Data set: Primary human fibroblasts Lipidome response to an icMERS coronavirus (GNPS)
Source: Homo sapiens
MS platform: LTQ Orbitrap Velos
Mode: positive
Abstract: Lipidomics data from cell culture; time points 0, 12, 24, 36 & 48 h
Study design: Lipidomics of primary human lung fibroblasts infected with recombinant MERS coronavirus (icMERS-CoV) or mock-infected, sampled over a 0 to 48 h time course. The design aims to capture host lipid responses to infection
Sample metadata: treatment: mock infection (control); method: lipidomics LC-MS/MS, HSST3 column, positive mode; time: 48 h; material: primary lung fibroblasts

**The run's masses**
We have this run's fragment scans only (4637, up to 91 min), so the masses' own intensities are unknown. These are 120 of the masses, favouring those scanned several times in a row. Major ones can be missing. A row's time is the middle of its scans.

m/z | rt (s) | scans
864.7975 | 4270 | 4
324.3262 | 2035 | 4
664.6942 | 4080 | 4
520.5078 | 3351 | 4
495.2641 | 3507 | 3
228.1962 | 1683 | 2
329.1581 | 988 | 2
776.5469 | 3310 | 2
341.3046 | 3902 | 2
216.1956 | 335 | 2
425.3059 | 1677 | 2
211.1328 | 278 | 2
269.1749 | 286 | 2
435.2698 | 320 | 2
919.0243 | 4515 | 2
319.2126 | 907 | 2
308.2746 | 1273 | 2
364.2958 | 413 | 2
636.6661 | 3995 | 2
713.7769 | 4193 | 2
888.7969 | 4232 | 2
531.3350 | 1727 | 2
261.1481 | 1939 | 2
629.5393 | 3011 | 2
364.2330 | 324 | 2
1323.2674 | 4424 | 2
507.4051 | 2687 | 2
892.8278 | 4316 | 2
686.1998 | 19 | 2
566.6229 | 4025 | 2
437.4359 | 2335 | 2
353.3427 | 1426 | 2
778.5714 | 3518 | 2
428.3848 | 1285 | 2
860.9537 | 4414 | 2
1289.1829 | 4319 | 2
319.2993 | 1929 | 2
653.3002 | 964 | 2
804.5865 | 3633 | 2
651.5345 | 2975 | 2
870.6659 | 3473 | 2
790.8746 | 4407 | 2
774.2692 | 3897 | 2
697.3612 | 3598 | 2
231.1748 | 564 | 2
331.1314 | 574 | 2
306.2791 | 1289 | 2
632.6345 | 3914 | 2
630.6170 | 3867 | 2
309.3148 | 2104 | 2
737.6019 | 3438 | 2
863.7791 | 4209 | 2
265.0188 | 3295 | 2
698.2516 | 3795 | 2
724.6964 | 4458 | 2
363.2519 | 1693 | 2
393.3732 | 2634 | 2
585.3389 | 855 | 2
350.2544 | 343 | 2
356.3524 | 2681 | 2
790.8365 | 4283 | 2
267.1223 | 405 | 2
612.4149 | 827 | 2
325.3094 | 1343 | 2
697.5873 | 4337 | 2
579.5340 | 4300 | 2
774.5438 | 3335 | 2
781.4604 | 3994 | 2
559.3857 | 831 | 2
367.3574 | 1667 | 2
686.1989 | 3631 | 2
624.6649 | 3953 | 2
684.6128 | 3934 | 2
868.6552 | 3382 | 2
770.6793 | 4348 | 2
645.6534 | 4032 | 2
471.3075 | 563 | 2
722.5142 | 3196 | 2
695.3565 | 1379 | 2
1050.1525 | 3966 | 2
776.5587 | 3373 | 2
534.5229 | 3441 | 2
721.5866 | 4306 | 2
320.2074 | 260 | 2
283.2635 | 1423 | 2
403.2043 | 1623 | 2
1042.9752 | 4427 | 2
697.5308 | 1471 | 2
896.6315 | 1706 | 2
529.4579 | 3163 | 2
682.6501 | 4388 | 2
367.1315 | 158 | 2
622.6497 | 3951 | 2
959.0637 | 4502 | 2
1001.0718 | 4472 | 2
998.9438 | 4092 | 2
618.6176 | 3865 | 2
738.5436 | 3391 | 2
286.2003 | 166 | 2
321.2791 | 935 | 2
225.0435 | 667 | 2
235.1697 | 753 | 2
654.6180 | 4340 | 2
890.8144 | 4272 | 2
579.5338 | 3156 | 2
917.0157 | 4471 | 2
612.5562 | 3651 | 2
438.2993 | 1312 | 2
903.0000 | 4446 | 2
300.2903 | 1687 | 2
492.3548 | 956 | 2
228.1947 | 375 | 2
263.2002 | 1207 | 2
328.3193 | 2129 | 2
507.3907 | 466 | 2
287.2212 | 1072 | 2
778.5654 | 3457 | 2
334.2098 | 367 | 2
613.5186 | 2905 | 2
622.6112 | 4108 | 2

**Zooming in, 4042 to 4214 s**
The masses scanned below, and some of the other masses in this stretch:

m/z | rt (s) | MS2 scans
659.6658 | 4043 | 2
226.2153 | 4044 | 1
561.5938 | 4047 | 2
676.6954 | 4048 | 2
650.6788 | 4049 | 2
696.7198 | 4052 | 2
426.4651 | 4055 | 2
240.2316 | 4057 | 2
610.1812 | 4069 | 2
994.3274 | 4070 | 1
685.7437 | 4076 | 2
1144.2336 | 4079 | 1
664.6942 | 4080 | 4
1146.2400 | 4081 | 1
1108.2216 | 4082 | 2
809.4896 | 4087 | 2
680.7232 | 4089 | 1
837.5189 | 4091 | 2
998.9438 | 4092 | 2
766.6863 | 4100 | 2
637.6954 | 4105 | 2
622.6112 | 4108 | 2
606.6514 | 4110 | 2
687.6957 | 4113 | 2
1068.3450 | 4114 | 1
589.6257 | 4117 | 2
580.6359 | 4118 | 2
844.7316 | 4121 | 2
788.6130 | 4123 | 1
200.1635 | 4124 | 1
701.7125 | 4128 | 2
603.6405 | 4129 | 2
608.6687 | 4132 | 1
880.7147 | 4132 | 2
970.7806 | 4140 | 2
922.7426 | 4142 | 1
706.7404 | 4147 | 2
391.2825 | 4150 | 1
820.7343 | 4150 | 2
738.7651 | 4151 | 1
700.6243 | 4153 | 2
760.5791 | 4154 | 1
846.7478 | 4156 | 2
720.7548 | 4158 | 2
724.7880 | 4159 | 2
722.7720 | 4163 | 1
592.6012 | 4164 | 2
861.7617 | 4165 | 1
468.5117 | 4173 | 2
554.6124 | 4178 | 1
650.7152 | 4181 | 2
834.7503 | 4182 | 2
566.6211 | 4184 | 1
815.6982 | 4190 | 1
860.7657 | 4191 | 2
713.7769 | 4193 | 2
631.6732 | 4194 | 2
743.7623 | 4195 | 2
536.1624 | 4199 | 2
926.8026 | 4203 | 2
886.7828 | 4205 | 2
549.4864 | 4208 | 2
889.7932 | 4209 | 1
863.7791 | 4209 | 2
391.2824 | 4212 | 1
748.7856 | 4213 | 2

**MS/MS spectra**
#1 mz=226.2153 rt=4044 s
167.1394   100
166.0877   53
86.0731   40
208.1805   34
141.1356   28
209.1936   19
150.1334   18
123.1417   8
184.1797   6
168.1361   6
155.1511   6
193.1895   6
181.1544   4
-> Best ion formula, uncertain: C14H28NO+. This scan alone may not settle the call. Some main peaks are unassigned, so the spectrum may be mixed.

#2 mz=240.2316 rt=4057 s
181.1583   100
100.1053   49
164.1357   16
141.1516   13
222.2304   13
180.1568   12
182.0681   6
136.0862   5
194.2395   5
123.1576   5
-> Best ion formula, uncertain: C15H30NO+.
Annotated peaks:
- 181.1583 C12H21O+

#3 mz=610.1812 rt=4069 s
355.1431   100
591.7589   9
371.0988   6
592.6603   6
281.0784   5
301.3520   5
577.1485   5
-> Reads as siloxane background ion. This scan alone may not settle the call.

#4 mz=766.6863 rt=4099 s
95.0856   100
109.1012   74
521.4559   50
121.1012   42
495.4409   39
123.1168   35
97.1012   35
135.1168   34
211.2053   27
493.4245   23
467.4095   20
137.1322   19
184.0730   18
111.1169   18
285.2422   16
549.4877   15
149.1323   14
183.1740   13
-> Best ion formula, uncertain: C47H92NO6+.
Annotated peaks:
- 549.4877 C35H65O4+
- 521.4559 C33H61O4+
- 495.4409 C31H59O4+
- 493.4245 C31H57O4+
- 467.4095 C29H55O4+
- 285.2422 C17H33O3+
- 211.2053 C14H27O+
- 183.1740 C12H23O+
- 149.1323 C11H17+
- 137.1322 C10H17+
- 135.1168 C10H15+
- 123.1168 C9H15+
- 121.1012 C9H13+
- 111.1169 C8H15+
- 109.1012 C8H13+
- 97.1012 C7H13+
- 95.0856 C7H11+

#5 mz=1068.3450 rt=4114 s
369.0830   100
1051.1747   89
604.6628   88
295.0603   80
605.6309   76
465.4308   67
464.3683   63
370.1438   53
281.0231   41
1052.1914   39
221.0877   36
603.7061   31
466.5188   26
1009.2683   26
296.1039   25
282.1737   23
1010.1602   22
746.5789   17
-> Reads as siloxane background ion. This scan alone may not settle the call.

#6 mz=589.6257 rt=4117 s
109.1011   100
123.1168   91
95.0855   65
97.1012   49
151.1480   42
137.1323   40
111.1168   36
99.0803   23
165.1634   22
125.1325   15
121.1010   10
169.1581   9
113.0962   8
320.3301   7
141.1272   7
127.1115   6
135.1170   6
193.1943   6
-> Best ion formula, uncertain: C41H81O+.
Annotated peaks:
- 193.1943 C14H25+
- 169.1581 C11H21O+
- 165.1634 C12H21+
- 151.1480 C11H19+
- 141.1272 C9H17O+
- 137.1323 C10H17+
- 135.1170 C10H15+
- 127.1115 C8H15O+
- 125.1325 C9H17+
- 123.1168 C9H15+
- 121.1010 C9H13+
- 113.0962 C7H13O+
- 111.1168 C8H15+
- 109.1011 C8H13+
- 99.0803 C6H11O+
- 97.1012 C7H13+
- 95.0855 C7H11+

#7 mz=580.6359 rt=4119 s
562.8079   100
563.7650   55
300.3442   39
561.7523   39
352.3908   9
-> The ion is C39H82NO+. This scan alone may not settle the call.

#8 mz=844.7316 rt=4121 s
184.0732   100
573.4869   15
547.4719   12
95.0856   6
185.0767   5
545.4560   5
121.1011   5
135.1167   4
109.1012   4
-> Tentatively the lipid SM 44:1;O2 (C49H99N2O6P, [M+H]+). What was isolated is the M+1 isotope of that ion.

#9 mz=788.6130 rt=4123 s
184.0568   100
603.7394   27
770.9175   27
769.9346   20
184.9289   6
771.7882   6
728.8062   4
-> Best ion formula, uncertain: C44H87NO8P+. This scan alone may not settle the call.

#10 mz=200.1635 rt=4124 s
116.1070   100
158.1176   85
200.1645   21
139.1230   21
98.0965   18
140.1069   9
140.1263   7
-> C11H22NO2+; most likely C11H21NO2 as [M+H]+. No structure assigned.
Annotated peaks:
- 200.1645 precursor
- 158.1176 C8H16NO2+
- 140.1069 C8H14NO+
- 116.1070 C6H14NO+
- 98.0965 C6H12N+

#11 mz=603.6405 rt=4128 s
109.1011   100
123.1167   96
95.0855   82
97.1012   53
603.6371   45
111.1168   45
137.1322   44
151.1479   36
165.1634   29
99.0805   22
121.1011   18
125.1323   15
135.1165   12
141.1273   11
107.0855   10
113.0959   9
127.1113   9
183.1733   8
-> Best ion formula, uncertain: C42H83O+.
Annotated peaks:
- 603.6371 precursor
- 183.1733 C12H23O+
- 165.1634 C12H21+
- 151.1479 C11H19+
- 141.1273 C9H17O+
- 137.1322 C10H17+
- 135.1165 C10H15+
- 127.1113 C8H15O+
- 125.1323 C9H17+
- 123.1167 C9H15+
- 121.1011 C9H13+
- 113.0959 C7H13O+
- 111.1168 C8H15+
- 109.1011 C8H13+
- 107.0855 C8H11+
- 99.0805 C6H11O+
- 97.1012 C7H13+
- 95.0855 C7H11+

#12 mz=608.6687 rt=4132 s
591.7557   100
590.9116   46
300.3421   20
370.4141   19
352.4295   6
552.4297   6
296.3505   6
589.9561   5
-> Reads as inorganic or metal-containing ion.

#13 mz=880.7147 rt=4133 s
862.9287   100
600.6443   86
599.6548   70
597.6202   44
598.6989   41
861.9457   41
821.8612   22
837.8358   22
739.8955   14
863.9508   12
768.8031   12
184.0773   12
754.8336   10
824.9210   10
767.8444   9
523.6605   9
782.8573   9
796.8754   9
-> The ion is C52H99NO7P+. This scan alone may not settle the call.

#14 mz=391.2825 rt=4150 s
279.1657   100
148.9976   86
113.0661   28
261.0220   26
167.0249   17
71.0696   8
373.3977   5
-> Best ion formula, uncertain: C24H39O4+. This scan alone may not settle the call. Some main peaks are unassigned, so the spectrum may be mixed.

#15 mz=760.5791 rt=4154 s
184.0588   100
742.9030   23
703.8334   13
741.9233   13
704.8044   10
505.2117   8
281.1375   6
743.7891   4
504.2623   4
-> Tentatively the lipid PC 34:1 (C42H82NO8P, [M+H]+). This scan alone may not settle the call.
Annotated peaks:
- 281.1375 C15H21O5+
- 184.0588 C8H10NO4+

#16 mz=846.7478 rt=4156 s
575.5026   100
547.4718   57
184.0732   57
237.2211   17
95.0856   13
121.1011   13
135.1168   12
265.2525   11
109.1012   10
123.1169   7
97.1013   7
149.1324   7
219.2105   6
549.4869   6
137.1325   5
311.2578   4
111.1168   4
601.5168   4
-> C53H96O6, seen as [M+NH4]+: TG 50:3. Class: triacylglycerol.
Annotated peaks:
- 601.5168 C39H69O4+
- 575.5026 C37H67O4+
- 549.4869 C35H65O4+
- 547.4718 C35H63O4+
- 311.2578 C19H35O3+
- 265.2525 C18H33O+
- 237.2211 C16H29O+
- 219.2105 C16H27+
- 149.1324 C11H17+
- 137.1325 C10H17+
- 135.1168 C10H15+
- 123.1169 C9H15+
- 121.1011 C9H13+
- 111.1168 C8H15+
- 109.1012 C8H13+
- 97.1013 C7H13+
- 95.0856 C7H11+

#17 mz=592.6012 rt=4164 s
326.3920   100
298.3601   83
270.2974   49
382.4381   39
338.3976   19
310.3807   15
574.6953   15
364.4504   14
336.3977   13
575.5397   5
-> Best ion formula, uncertain: C39H78NO2+. This scan alone may not settle the call.

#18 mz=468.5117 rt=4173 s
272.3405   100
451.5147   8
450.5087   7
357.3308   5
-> The ion is C31H66NO+. This scan alone may not settle the call. Some main peaks are unassigned, so the spectrum may be mixed.

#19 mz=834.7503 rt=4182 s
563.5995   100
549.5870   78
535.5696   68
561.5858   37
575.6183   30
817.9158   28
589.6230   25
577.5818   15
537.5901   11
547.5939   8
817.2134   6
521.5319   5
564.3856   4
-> The ion is C52H100NO6+. Likely class: Glycerolipids. This scan alone may not settle the call.
Annotated peaks:
- 589.6230 C41H81O+
- 575.6183 C40H79O+
- 521.5319 C35H69O2+

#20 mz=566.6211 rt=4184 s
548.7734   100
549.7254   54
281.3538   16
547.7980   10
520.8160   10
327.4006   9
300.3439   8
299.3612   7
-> Best ion formula, uncertain: C38H80NO+. This scan alone may not settle the call.

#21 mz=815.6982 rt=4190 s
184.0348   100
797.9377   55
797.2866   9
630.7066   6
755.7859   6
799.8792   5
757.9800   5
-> Best ion formula, uncertain: C47H96N2O6P+.
Annotated peaks:
- 184.0348 C4H11NO5P+

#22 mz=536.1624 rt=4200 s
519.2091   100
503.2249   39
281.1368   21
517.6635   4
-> Reads as siloxane background ion. This scan alone may not settle the call.

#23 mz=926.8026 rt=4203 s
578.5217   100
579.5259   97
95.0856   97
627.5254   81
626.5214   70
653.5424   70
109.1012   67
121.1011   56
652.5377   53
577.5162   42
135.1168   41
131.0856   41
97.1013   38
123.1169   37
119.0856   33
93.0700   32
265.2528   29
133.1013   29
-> Best ion formula, uncertain: C59H106NO6+. What was isolated is the M+2 isotope of that ion.

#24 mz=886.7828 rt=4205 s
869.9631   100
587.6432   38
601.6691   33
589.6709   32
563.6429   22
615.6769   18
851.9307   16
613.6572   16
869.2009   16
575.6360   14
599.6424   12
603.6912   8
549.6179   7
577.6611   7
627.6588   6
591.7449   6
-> Best ion formula, uncertain: C56H104NO6+.
Annotated peaks:
- 615.6769 C44H87+
- 601.6691 C43H85+
- 599.6424 C43H83+
- 589.6709 C42H85+
- 587.6432 C42H83+
- 577.6611 C41H85+
- 563.6429 C40H83+

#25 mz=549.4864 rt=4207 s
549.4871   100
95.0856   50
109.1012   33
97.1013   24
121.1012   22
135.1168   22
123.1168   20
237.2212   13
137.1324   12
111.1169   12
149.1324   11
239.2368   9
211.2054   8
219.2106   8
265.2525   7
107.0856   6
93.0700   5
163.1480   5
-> Best ion formula, uncertain: C35H65O4+. This scan alone may not settle the call.
Annotated peaks:
- 549.4871 precursor
- 265.2525 C18H33O+
- 239.2368 C16H31O+
- 237.2212 C16H29O+
- 219.2106 C16H27+
- 211.2054 C14H27O+
- 163.1480 C12H19+
- 149.1324 C11H17+
- 137.1324 C10H17+
- 135.1168 C10H15+
- 123.1168 C9H15+
- 121.1012 C9H13+
- 111.1169 C8H15+
- 109.1012 C8H13+
- 107.0856 C8H11+
- 97.1013 C7H13+
- 95.0856 C7H11+
- 93.0700 C7H9+

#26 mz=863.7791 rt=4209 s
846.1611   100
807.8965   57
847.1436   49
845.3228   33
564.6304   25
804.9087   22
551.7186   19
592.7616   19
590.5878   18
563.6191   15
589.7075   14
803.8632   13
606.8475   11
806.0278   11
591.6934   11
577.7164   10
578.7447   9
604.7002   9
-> Best ion formula, uncertain: C53H103N2O6+. This ion alone may not settle the call.

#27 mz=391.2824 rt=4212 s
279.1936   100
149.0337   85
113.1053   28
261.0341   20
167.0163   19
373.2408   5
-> Best ion formula, uncertain: C24H39O4+. This scan alone may not settle the call. Some main peaks are unassigned, so the spectrum may be mixed.

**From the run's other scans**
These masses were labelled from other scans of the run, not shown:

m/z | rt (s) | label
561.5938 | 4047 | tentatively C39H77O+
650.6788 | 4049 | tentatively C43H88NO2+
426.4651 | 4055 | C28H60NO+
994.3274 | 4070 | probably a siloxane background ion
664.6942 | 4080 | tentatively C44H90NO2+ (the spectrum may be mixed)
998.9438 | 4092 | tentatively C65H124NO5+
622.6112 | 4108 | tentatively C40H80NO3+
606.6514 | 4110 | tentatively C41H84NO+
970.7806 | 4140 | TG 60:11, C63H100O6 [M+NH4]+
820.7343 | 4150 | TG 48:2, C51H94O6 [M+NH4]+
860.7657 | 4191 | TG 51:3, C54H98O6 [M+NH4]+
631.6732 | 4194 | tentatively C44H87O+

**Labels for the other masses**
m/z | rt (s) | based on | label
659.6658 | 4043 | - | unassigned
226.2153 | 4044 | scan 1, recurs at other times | tentatively C14H28NO+ (the spectrum may be mixed) (perhaps background, or a peak's tail)
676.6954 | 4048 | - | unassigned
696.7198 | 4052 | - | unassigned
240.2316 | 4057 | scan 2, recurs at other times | tentatively C15H30NO+ (perhaps background, or a peak's tail)
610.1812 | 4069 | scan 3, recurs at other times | probably a siloxane background ion (perhaps background, or a peak's tail)
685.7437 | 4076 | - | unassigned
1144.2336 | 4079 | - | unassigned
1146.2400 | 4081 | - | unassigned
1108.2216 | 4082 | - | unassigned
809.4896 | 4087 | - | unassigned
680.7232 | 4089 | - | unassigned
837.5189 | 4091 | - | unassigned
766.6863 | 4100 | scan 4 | tentatively C47H92NO6+
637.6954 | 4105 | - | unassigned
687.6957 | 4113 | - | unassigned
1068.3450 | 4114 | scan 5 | probably a siloxane background ion
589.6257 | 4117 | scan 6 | tentatively C41H81O+
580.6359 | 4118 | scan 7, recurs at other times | probably C39H82NO+ (perhaps background, or a peak's tail)
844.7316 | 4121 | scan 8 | perhaps an isotope peak of C49H100N2O6P+
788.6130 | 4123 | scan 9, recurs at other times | tentatively C44H87NO8P+ (perhaps background, or a peak's tail)
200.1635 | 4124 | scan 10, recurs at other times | probably C11H21NO2 [M+H]+ (perhaps background, or a peak's tail)
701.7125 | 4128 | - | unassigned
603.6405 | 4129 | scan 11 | tentatively C42H83O+
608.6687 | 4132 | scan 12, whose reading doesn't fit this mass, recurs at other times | unassigned (perhaps background, or a peak's tail)
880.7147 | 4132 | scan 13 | probably C52H99NO7P+
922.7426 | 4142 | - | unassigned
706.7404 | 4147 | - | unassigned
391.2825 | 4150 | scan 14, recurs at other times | tentatively C24H39O4+ (the spectrum may be mixed) (perhaps background, or a peak's tail)
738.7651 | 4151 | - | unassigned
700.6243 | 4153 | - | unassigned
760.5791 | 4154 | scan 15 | tentatively PC 34:1, C42H82NO8P [M+H]+
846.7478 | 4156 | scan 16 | putatively TG 50:3, C53H96O6 [M+NH4]+
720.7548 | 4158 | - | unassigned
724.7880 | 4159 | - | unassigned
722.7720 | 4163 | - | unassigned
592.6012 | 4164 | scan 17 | tentatively C39H78NO2+
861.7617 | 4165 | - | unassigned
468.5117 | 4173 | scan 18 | probably C31H66NO+ (the spectrum may be mixed)
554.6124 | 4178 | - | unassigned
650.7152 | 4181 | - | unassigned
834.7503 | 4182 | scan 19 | probably C52H100NO6+
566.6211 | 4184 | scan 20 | tentatively C38H80NO+
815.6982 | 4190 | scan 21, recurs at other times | tentatively C47H96N2O6P+ (perhaps background, or a peak's tail)
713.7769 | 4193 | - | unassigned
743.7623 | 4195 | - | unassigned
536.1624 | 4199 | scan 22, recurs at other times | probably a siloxane background ion (perhaps background, or a peak's tail)
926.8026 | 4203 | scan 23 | perhaps an isotope peak of C59H106NO6+
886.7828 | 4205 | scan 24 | tentatively C56H104NO6+
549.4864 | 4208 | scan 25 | tentatively C35H65O4+
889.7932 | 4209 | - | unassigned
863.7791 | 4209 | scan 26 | tentatively C53H103N2O6+
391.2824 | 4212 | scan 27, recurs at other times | tentatively C24H39O4+ (the spectrum may be mixed) (perhaps background, or a peak's tail)
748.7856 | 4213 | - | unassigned